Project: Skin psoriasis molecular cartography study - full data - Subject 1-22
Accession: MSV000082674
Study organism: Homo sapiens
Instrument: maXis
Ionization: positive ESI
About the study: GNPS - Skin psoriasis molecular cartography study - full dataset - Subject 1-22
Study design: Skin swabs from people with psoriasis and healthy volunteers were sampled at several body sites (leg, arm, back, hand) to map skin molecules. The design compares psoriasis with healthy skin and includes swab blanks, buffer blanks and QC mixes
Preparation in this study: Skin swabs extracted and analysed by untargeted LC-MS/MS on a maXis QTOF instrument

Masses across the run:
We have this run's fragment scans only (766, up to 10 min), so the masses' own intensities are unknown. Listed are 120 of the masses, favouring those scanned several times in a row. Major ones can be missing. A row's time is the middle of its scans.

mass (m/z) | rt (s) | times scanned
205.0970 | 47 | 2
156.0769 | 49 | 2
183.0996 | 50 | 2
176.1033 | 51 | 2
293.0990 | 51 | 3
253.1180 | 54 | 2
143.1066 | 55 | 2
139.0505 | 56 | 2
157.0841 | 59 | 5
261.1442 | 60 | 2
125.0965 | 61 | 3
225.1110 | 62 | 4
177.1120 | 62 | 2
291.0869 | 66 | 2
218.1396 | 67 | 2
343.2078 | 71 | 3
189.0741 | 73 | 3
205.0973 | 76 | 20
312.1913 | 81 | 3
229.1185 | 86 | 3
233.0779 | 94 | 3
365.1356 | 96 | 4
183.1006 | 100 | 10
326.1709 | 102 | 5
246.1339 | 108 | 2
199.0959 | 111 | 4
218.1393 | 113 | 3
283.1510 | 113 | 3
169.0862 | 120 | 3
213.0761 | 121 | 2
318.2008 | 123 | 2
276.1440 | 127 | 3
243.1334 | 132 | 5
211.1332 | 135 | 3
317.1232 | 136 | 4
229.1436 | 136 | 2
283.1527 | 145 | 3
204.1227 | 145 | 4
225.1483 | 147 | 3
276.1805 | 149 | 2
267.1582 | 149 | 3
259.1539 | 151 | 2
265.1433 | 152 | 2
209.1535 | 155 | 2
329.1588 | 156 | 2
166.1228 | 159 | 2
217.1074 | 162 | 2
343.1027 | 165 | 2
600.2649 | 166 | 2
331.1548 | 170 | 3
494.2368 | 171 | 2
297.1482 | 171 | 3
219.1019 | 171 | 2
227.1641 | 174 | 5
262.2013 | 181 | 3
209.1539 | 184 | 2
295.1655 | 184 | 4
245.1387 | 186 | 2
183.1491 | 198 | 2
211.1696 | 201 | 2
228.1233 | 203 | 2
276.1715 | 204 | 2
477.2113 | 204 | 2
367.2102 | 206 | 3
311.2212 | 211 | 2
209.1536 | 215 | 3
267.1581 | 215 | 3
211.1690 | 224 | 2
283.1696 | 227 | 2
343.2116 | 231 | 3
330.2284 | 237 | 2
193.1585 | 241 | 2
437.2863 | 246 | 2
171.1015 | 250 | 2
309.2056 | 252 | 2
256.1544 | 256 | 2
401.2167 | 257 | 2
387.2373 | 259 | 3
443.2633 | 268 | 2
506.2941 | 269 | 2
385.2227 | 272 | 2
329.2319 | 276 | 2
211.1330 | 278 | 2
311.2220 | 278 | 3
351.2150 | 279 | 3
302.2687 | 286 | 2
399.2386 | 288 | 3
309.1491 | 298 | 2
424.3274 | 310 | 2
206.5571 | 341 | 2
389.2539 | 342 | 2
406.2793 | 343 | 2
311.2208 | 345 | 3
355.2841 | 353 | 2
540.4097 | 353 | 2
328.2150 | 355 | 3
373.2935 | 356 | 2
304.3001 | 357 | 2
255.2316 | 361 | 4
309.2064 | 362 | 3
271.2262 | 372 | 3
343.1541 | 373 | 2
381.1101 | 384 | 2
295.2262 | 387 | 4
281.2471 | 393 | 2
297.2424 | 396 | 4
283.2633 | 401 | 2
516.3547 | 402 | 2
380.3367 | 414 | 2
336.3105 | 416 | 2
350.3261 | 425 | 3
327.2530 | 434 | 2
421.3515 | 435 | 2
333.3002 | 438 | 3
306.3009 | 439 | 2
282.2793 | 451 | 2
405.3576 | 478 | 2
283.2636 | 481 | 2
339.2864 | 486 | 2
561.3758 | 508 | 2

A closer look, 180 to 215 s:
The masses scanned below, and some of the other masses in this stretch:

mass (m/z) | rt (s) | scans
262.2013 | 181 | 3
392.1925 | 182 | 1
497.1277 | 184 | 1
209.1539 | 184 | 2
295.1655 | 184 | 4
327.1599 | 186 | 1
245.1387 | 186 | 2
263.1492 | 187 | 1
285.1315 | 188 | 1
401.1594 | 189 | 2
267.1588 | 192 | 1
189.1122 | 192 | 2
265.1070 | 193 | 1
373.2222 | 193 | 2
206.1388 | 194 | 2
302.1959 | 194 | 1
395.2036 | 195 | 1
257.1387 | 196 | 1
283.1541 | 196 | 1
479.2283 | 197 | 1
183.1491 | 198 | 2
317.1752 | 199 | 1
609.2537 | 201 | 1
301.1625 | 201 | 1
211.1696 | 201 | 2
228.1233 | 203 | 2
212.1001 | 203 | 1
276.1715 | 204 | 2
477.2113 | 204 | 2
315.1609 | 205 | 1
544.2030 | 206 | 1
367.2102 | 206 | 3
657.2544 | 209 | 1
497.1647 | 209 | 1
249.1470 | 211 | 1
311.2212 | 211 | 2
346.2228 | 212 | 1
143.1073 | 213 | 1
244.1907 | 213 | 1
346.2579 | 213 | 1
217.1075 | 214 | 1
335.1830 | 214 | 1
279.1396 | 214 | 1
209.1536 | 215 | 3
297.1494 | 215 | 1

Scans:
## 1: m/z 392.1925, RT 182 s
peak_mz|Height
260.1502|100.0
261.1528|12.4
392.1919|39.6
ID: Probably not a sample metabolite as such: magnesium adduct ion, MgC16H33N2O5Cl+. Confidence 0.54.

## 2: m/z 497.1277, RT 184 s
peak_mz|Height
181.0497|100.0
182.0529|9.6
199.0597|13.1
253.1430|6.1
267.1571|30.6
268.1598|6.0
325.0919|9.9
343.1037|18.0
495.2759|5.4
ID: Ion C22H25O13+, likely [M+H]+ of C22H24O13; structure open. Confidence 0.98. Class: Tannins.
Annotated peaks: m/z 181.0497 C9H9O4+; m/z 199.0597 C9H11O5+; m/z 253.1430 C14H21O4+; m/z 325.0919 C15H17O8+; m/z 343.1037 C15H19O9+
Chance of each structure for C22H24O13 [M+H]+: COc1cc(C(=O)OCC2OC(Oc3ccc(O)c(C(=O)O)c3)C(O)C(O)C2O)cc(OC)c1O 0.24; something else 0.76

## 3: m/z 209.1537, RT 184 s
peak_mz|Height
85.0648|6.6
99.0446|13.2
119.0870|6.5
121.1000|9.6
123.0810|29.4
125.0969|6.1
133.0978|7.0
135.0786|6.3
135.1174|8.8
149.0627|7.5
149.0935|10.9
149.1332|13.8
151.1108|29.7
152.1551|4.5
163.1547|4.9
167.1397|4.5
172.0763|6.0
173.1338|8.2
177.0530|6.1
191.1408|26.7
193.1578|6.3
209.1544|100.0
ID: Ion C13H21O2+, likely [M+H]+ of C13H20O2; structure open.

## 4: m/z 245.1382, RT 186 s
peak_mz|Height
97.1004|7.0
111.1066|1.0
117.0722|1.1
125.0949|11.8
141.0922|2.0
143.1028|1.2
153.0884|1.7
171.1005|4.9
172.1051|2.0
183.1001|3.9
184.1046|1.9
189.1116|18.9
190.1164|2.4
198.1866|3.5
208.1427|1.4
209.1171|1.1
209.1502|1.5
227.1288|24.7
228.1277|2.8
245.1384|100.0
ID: Composition C12H21O5+; not identified further. A better scan would help confirm this. Confidence 0.94.
Annotated peaks: m/z 97.1004 C7H13+; m/z 141.0922 C8H13O2+; m/z 189.1116 C9H17O4+; m/z 209.1171 C12H17O3+; m/z 227.1288 C12H19O4+; m/z 245.1384 C12H21O5+ precursor

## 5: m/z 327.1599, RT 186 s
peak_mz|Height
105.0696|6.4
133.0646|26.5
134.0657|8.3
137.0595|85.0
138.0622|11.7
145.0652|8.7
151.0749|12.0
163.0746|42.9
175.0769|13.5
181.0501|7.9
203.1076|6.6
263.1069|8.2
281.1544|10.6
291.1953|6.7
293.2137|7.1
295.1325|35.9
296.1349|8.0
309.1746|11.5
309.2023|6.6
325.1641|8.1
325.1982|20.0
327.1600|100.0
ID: [M+H-2H2O]+ of C20H26O6; best candidate, uncertain: Secoisolariciresinol, COc1cc(CC(CO)C(CO)Cc2ccc(O)c(OC)c2)ccc1O. Confidence 0.61.
Annotated peaks: m/z 105.0696 C8H9+; m/z 133.0646 C9H9O+; m/z 137.0595 C8H9O2+; m/z 145.0652 C10H9O+; m/z 151.0749 C9H11O2+; m/z 163.0746 C10H11O2+; m/z 181.0501 C9H9O4+; m/z 203.1076 C13H15O2+; m/z 263.1069 C18H15O2+; m/z 281.1544 C19H21O2+; m/z 295.1325 C19H19O3+; m/z 327.1600 C20H23O4+ precursor
Chance of each structure: Secoisolariciresinol, COc1cc(CC(CO)C(CO)Cc2ccc(O)c(OC)c2)ccc1O as [M+H-2H2O]+ 0.61; 3,4-Divanillyltetrahydrofuran, COc1cc(CC2COCC2Cc2ccc(O)c(OC)c2)ccc1O as [M+H-H2O]+ 0.05; CC=Cc1cc(OC)c2c(c1)C(C)C(c1ccc(O)c(OC)c1)O2 as [M+H]+ 0.04; something else 0.30

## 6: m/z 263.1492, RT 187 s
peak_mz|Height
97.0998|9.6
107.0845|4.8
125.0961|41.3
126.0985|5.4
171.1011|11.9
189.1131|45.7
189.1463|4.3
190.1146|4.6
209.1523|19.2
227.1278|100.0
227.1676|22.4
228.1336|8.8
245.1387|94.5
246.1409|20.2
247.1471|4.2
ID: Ion C12H23O6+, likely [M+H]+ of C12H22O6; structure open. Confidence 0.93. Class: Hydroxy acids and derivatives. A better scan would help confirm this.
Annotated peaks: m/z 125.0961 C8H13O+; m/z 171.1011 C9H15O3+; m/z 189.1131 C9H17O4+; m/z 227.1278 C12H19O4+; m/z 245.1387 C12H21O5+

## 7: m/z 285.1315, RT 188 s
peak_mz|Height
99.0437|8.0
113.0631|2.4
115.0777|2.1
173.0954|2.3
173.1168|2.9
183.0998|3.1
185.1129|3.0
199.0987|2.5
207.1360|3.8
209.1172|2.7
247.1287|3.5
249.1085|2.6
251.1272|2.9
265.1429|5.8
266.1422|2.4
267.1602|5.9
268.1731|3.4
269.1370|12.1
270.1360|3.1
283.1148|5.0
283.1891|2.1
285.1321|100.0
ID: Elutes with scan 6, and together they fit one molecule, C12H22O6, as [M+H]+ there and [M+Na]+ here. That would make the ion C12H22NaO6+.

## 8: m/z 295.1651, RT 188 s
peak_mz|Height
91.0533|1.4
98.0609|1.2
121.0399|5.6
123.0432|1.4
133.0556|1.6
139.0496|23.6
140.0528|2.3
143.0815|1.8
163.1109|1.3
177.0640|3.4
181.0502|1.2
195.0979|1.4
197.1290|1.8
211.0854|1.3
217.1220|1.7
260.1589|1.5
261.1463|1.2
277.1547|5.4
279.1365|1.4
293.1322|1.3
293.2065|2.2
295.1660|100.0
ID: Ion C15H23N2O4+, likely [M+H]+ of C15H22N2O4; structure open. Confidence 0.82.
Annotated peaks: m/z 98.0609 C5H8NO+; m/z 121.0399 C6H5N2O+; m/z 139.0496 C6H7N2O2+; m/z 143.0815 C6H11N2O2+; m/z 181.0502 C9H9O4+; m/z 197.1290 C10H17N2O2+; m/z 217.1220 C14H17O2+; m/z 277.1547 C15H21N2O3+; m/z 295.1660 C15H23N2O4+ precursor

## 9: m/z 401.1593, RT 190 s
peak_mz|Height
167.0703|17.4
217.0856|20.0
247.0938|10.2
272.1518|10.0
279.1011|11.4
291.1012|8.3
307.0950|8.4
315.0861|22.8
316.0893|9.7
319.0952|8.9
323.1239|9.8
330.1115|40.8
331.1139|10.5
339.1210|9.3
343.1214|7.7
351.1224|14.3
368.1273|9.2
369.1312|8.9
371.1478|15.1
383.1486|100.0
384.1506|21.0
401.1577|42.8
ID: [M+H-H2O]+ of C22H26O8; best candidate, uncertain: syringaresinol, COc1cc(C2OCC3C(c4cc(OC)c(O)c(OC)c4)OCC23)cc(OC)c1O. Confidence 0.55.
Annotated peaks: m/z 167.0703 C9H11O3+; m/z 217.0856 C13H13O3+; m/z 279.1011 C18H15O3+; m/z 291.1012 C19H15O3+; m/z 315.0861 C17H15O6+; m/z 330.1115 C18H18O6+•; m/z 351.1224 C21H19O5+; m/z 371.1478 C21H23O6+; m/z 383.1486 C22H23O6+; m/z 401.1577 C22H25O7+ precursor
Chance of each structure for C22H26O8 [M+H-H2O]+: syringaresinol, COc1cc(C2OCC3C(c4cc(OC)c(O)c(OC)c4)OCC23)cc(OC)c1O 0.55; something else 0.45

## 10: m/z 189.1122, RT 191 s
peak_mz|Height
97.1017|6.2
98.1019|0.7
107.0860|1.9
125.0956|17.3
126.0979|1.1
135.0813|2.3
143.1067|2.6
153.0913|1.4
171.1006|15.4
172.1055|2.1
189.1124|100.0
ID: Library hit: Azelaic acid; C9H16O4; [M+H]+; O=C(O)CCCCCCCC(=O)O. Class: Lipids and lipid-like molecules / Fatty Acyls.
Annotated peaks: m/z 97.1017 C7H13+; m/z 107.0860 C8H11+; m/z 125.0956 C8H13O+; m/z 135.0813 C9H11O+; m/z 143.1067 C8H15O2+; m/z 153.0913 C9H13O2+; m/z 189.1124 C9H17O4+ precursor

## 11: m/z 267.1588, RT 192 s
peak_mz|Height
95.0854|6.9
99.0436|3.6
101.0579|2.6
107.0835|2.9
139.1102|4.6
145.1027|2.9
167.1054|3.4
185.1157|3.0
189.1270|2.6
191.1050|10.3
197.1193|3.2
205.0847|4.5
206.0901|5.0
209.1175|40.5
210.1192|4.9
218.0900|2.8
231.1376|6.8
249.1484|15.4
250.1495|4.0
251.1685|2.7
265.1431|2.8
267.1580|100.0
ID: Ion C15H23O4+, likely [M+H]+ of C15H22O4; structure open. A better scan would help confirm this. Confidence 0.71.
Annotated peaks: m/z 95.0854 C7H11+; m/z 99.0436 C5H7O2+; m/z 189.1270 C13H17O+; m/z 209.1175 C12H17O3+; m/z 231.1376 C15H19O2+; m/z 249.1484 C15H21O3+; m/z 267.1580 C15H23O4+ precursor
Chance of each structure for C15H22O4 [M+H]+: CC1=COC2OC3(C)CCC4C(C)CCC1C24OO3 0.11; something else 0.89

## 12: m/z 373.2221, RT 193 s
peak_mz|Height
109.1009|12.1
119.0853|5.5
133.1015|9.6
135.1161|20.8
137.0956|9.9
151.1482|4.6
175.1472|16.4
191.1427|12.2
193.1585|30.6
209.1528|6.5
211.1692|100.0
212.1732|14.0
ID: [M+H]+ of C19H32O7; a weak lead is CC1=C(CCC(C)OC2OC(CO)C(O)C(O)C2O)C(C)(C)CC(=O)C1 or something close to it. Confidence 0.55. Class: Fatty Acyls.
Annotated peaks: m/z 109.1009 C8H13+; m/z 119.0853 C9H11+; m/z 133.1015 C10H13+; m/z 135.1161 C10H15+; m/z 137.0956 C9H13O+; m/z 151.1482 C11H19+; m/z 191.1427 C13H19O+; m/z 193.1585 C13H21O+; m/z 211.1692 C13H23O2+

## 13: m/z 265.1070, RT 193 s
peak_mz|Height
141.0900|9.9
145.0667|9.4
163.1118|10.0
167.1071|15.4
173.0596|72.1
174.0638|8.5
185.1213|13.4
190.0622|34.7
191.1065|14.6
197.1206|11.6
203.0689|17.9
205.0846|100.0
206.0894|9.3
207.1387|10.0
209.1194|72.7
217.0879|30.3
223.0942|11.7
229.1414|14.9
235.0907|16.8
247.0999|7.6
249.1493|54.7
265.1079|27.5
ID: Ion formula probably C14H17O5+. A better scan would help confirm this.

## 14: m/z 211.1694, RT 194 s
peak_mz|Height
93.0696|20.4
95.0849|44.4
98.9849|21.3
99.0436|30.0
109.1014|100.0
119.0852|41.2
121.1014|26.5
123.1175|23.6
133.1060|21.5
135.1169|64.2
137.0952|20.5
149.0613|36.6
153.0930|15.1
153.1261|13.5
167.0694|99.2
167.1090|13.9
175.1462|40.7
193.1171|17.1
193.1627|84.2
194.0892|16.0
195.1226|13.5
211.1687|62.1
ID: Composition C13H23O2+; not identified further. Possibly formed in the source.

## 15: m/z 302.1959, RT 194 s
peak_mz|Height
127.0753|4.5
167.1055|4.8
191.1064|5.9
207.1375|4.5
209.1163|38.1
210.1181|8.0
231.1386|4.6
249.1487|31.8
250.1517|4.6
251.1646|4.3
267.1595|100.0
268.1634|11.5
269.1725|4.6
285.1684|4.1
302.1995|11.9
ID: Ion formula probably C15H28NO5+. A better scan would help confirm this. Confidence 0.89.
Annotated peaks: m/z 127.0753 C7H11O2+; m/z 191.1064 C12H15O2+; m/z 207.1375 C13H19O2+; m/z 231.1386 C15H19O2+; m/z 249.1487 C15H21O3+; m/z 267.1595 C15H23O4+; m/z 302.1995 C15H28NO5+ precursor

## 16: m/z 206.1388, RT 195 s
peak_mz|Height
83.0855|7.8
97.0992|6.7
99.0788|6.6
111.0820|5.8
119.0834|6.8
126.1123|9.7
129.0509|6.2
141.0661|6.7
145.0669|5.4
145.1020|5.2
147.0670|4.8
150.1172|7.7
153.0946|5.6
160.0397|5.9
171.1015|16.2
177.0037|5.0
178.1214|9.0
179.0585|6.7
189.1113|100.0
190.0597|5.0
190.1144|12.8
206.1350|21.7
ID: Comes out with scan 10, and the two masses fit one molecule, C9H16O4, as [M+H]+ there and [M+NH4]+ here. That would make the ion C9H20NO4+.

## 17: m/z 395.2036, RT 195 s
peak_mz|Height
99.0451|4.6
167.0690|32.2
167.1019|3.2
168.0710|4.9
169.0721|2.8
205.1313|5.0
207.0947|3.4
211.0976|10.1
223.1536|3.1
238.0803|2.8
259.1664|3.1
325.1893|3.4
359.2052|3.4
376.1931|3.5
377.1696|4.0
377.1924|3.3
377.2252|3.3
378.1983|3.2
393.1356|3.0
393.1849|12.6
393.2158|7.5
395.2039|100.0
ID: Elutes with scan 12, and together they fit one molecule, C19H32O7, as [M+H]+ there and [M+Na]+ here. That would make the ion C19H32NaO7+.

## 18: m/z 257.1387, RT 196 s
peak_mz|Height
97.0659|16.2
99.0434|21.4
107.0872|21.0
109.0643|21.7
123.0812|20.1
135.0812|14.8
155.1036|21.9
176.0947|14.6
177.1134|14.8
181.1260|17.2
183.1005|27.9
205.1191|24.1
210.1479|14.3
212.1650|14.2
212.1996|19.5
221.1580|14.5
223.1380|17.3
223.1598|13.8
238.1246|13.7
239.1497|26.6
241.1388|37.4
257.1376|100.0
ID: Ion formula probably C13H21O5+. Another ion of the same compound would help confirm this. Much of the strong signal is not assigned to this ion.

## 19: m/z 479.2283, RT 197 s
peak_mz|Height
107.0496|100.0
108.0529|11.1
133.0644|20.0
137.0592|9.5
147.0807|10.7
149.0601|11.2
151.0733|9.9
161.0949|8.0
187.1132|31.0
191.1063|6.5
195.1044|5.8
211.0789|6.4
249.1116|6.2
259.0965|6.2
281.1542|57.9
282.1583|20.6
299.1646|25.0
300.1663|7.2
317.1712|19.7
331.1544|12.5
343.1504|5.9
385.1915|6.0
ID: [M+H]+ of C25H34O9; a weak lead is OCC1OC(OC(CCc2ccc(O)cc2)CC(O)CCc2ccc(O)cc2)C(O)C(O)C1O or something close to it. Confidence 0.51.
Annotated peaks: m/z 107.0496 C7H7O+; m/z 133.0644 C9H9O+; m/z 137.0592 C8H9O2+; m/z 147.0807 C10H11O+; m/z 149.0601 C9H9O2+; m/z 191.1063 C12H15O2+; m/z 249.1116 C14H17O4+; m/z 259.0965 C15H15O4+; m/z 281.1542 C19H21O2+; m/z 299.1646 C19H23O3+; m/z 331.1544 C19H23O5+
Chance of each structure for C25H34O9 [M+H]+: OCC1OC(OC(CCc2ccc(O)cc2)CC(O)CCc2ccc(O)cc2)C(O)C(O)C1O 0.32; OCC1OC(OC(CCc2ccc(O)cc2)C(O)CCCc2ccc(O)cc2)C(O)C(O)C1O 0.04; something else 0.64

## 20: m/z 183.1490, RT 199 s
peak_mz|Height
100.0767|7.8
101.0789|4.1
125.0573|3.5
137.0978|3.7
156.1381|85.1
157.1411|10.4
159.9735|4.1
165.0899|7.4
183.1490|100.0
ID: Ion C10H19N2O+, likely [M+H]+ of C10H18N2O; structure open. A better scan would help confirm this. Confidence 0.89.
Annotated peaks: m/z 100.0767 C5H10NO+; m/z 156.1381 C9H18NO+; m/z 183.1490 C10H19N2O+ precursor

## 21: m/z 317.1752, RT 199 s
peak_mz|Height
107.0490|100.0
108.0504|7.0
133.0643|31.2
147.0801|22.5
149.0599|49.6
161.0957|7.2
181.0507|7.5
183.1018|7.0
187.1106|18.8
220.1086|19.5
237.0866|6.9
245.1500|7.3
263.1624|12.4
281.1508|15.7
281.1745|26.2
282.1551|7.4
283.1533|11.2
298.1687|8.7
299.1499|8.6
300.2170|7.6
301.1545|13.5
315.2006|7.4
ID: Composition C19H25O4+; not identified further. Confidence 0.97.
Annotated peaks: m/z 107.0490 C7H7O+; m/z 133.0643 C9H9O+; m/z 147.0801 C10H11O+; m/z 149.0599 C9H9O2+; m/z 161.0957 C11H13O+; m/z 181.0507 C9H9O4+; m/z 183.1018 C10H15O3+

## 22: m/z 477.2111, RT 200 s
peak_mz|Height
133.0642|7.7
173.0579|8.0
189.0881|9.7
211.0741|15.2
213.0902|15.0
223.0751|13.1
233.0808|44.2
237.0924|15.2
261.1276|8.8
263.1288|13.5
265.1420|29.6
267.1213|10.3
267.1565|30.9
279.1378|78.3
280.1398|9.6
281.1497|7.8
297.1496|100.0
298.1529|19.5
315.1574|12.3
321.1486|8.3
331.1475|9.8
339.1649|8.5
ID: Composition C25H33O9+; not identified further. A better scan would help confirm this. Confidence 0.90.
Annotated peaks: m/z 133.0642 C9H9O+; m/z 223.0751 C15H11O2+; m/z 233.0808 C13H13O4+; m/z 237.0924 C16H13O2+; m/z 261.1276 C19H17O+; m/z 263.1288 C15H19O4+; m/z 279.1378 C19H19O2+; m/z 297.1496 C19H21O3+; m/z 339.1649 C14H27O9+

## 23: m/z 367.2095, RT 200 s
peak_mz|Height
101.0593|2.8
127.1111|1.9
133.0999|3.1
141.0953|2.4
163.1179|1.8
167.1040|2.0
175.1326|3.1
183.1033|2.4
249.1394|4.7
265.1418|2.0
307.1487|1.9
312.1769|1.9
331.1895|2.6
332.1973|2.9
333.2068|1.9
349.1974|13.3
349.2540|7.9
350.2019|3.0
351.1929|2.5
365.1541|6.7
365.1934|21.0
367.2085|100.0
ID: Ion formula probably C18H32NaO6+.

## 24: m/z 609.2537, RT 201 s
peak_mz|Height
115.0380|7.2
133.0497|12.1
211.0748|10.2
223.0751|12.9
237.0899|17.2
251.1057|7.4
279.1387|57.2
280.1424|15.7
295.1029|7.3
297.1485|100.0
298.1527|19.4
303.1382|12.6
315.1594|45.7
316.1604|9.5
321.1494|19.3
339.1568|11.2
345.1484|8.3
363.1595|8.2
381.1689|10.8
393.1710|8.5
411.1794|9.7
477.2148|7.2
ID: Ion C30H41O13+, likely [M+H]+ of C30H40O13; structure open. Confidence 0.99.
Annotated peaks: m/z 133.0497 C5H9O4+; m/z 211.0748 C14H11O2+; m/z 223.0751 C15H11O2+; m/z 279.1387 C19H19O2+; m/z 295.1029 C11H19O9+; m/z 297.1485 C19H21O3+; m/z 303.1382 C21H19O2+; m/z 315.1594 C19H23O4+; m/z 321.1494 C21H21O3+; m/z 381.1689 C23H25O5+; m/z 411.1794 C24H27O6+

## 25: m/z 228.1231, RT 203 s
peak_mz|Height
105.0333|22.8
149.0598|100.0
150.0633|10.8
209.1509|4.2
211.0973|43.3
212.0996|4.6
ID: Composition C11H18NO4+; not identified further. Confidence 1.00. Class: Benzene and substituted derivatives.
Annotated peaks: m/z 105.0333 C7H5O+; m/z 149.0598 C9H9O2+; m/z 211.0973 C11H15O4+

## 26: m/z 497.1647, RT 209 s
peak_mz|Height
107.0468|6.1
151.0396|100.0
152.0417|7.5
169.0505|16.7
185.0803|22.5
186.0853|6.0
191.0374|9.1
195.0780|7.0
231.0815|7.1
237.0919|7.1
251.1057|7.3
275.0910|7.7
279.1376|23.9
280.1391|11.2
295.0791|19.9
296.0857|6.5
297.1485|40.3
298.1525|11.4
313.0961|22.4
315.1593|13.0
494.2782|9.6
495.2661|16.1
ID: Composition C23H29O12+; not identified further. Confidence 0.93. Class: Tannins.
Annotated peaks: m/z 151.0396 C8H7O3+; m/z 169.0505 C8H9O4+; m/z 185.0803 C9H13O4+; m/z 231.0815 C17H11O+; m/z 237.0919 C16H13O2+; m/z 275.0910 C15H15O5+; m/z 279.1376 C19H19O2+; m/z 297.1485 C19H21O3+; m/z 315.1593 C19H23O4+
Chance of each structure for C23H28O12 [M+H]+: COc1cc(C(=O)OCC2OC(Oc3cc(OC)c(OC)c(OC)c3)C(O)C(O)C2O)ccc1O 0.14; something else 0.86

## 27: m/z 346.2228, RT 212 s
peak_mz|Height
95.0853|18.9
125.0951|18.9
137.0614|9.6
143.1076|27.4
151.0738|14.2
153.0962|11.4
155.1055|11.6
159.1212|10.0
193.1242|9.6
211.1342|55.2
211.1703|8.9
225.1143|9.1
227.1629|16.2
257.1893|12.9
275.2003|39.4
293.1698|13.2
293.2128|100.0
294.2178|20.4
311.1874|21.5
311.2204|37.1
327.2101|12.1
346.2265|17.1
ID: By mass alone: 143.1076 C8H15O2+, 95.0853 C7H11+. Formula: undetermined. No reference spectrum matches.

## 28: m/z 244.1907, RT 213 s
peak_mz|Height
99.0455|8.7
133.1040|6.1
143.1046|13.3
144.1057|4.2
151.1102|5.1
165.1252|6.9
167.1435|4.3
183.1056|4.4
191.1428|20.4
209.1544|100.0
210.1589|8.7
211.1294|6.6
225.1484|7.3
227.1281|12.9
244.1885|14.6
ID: Composition C13H26NO3+; not identified further. Confidence 0.99.
Annotated peaks: m/z 167.1435 C11H19O+; m/z 191.1428 C13H19O+; m/z 209.1544 C13H21O2+; m/z 244.1885 C13H26NO3+ precursor

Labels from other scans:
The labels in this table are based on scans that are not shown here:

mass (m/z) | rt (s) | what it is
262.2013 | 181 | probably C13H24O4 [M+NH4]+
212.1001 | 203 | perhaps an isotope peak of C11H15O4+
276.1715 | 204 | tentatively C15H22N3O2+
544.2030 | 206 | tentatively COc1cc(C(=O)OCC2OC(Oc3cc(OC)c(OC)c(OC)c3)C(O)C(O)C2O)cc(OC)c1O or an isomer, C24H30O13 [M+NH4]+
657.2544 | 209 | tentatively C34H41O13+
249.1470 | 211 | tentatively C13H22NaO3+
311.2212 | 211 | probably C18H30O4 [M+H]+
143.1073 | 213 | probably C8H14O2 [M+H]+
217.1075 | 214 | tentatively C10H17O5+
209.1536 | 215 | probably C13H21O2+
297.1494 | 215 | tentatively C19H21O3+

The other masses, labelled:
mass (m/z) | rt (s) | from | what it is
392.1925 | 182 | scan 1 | probably a magnesium adduct ion
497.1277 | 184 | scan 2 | probably C22H24O13 [M+H]+
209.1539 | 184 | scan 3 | probably C13H20O2 [M+H]+
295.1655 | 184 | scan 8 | probably C15H22N2O4 [M+H]+
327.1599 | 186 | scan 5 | tentatively Secoisolariciresinol, C20H26O6 [M+H-2H2O]+
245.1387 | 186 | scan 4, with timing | probably [M+H-H2O]+ of the molecule that gives 263.1492 (C12H22O6)
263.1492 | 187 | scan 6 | probably C12H22O6 [M+H]+
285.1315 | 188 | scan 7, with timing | probably [M+Na]+ of the molecule that gives 263.1492 (C12H22O6)
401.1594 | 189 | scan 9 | tentatively syringaresinol, C22H26O8 [M+H-H2O]+
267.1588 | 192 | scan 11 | probably C15H22O4 [M+H]+
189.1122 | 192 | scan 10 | putatively Azelaic acid, C9H16O4 [M+H]+
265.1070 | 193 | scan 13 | tentatively C14H17O5+
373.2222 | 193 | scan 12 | tentatively CC1=C(CCC(C)OC2OC(CO)C(O)C(O)C2O)C(C)(C)CC(=O)C1 or an isomer, C19H32O7 [M+H]+
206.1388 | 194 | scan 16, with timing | probably [M+NH4]+ of the molecule that gives 189.1122 (putatively Azelaic acid)
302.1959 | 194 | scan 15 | tentatively C15H28NO5+
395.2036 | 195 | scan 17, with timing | probably [M+Na]+ of the molecule that gives 373.2222 (C19H32O7)
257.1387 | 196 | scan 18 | tentatively C13H21O5+ (the spectrum may be mixed)
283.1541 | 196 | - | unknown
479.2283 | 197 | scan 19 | tentatively OCC1OC(OC(CCc2ccc(O)cc2)CC(O)CCc2ccc(O)cc2)C(O)C(O)C1O or an isomer, C25H34O9 [M+H]+
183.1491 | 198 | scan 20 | probably C10H18N2O [M+H]+
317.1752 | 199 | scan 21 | C19H25O4+
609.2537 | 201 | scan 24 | probably C30H40O13 [M+H]+
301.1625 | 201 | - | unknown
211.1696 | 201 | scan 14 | probably C13H23O2+
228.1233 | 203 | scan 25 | C11H18NO4+
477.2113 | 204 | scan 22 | probably C25H33O9+
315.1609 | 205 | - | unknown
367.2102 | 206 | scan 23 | tentatively C18H32NaO6+
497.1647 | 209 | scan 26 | C23H29O12+
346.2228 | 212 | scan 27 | unknown
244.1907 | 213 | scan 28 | C13H26NO3+
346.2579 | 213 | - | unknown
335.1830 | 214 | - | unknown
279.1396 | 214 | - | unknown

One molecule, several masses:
- At 187 s, 3 masses probably come from one molecule, C12H22O6: 263.1492 [M+H]+, 285.1315 [M+Na]+ and 245.1387 [M+H-H2O]+.
- At 192 s, 2 masses probably come from one molecule, putatively Azelaic acid (C9H16O4): 189.1122 [M+H]+ and 206.1388 [M+NH4]+.
- At 193 s, 2 masses probably come from one molecule, tentatively CC1=C(CCC(C)OC2OC(CO)C(O)C(O)C2O)C(C)(C)CC(=O)C1 or an isomer (C19H32O7): 373.2222 [M+H]+ and 395.2036 [M+Na]+.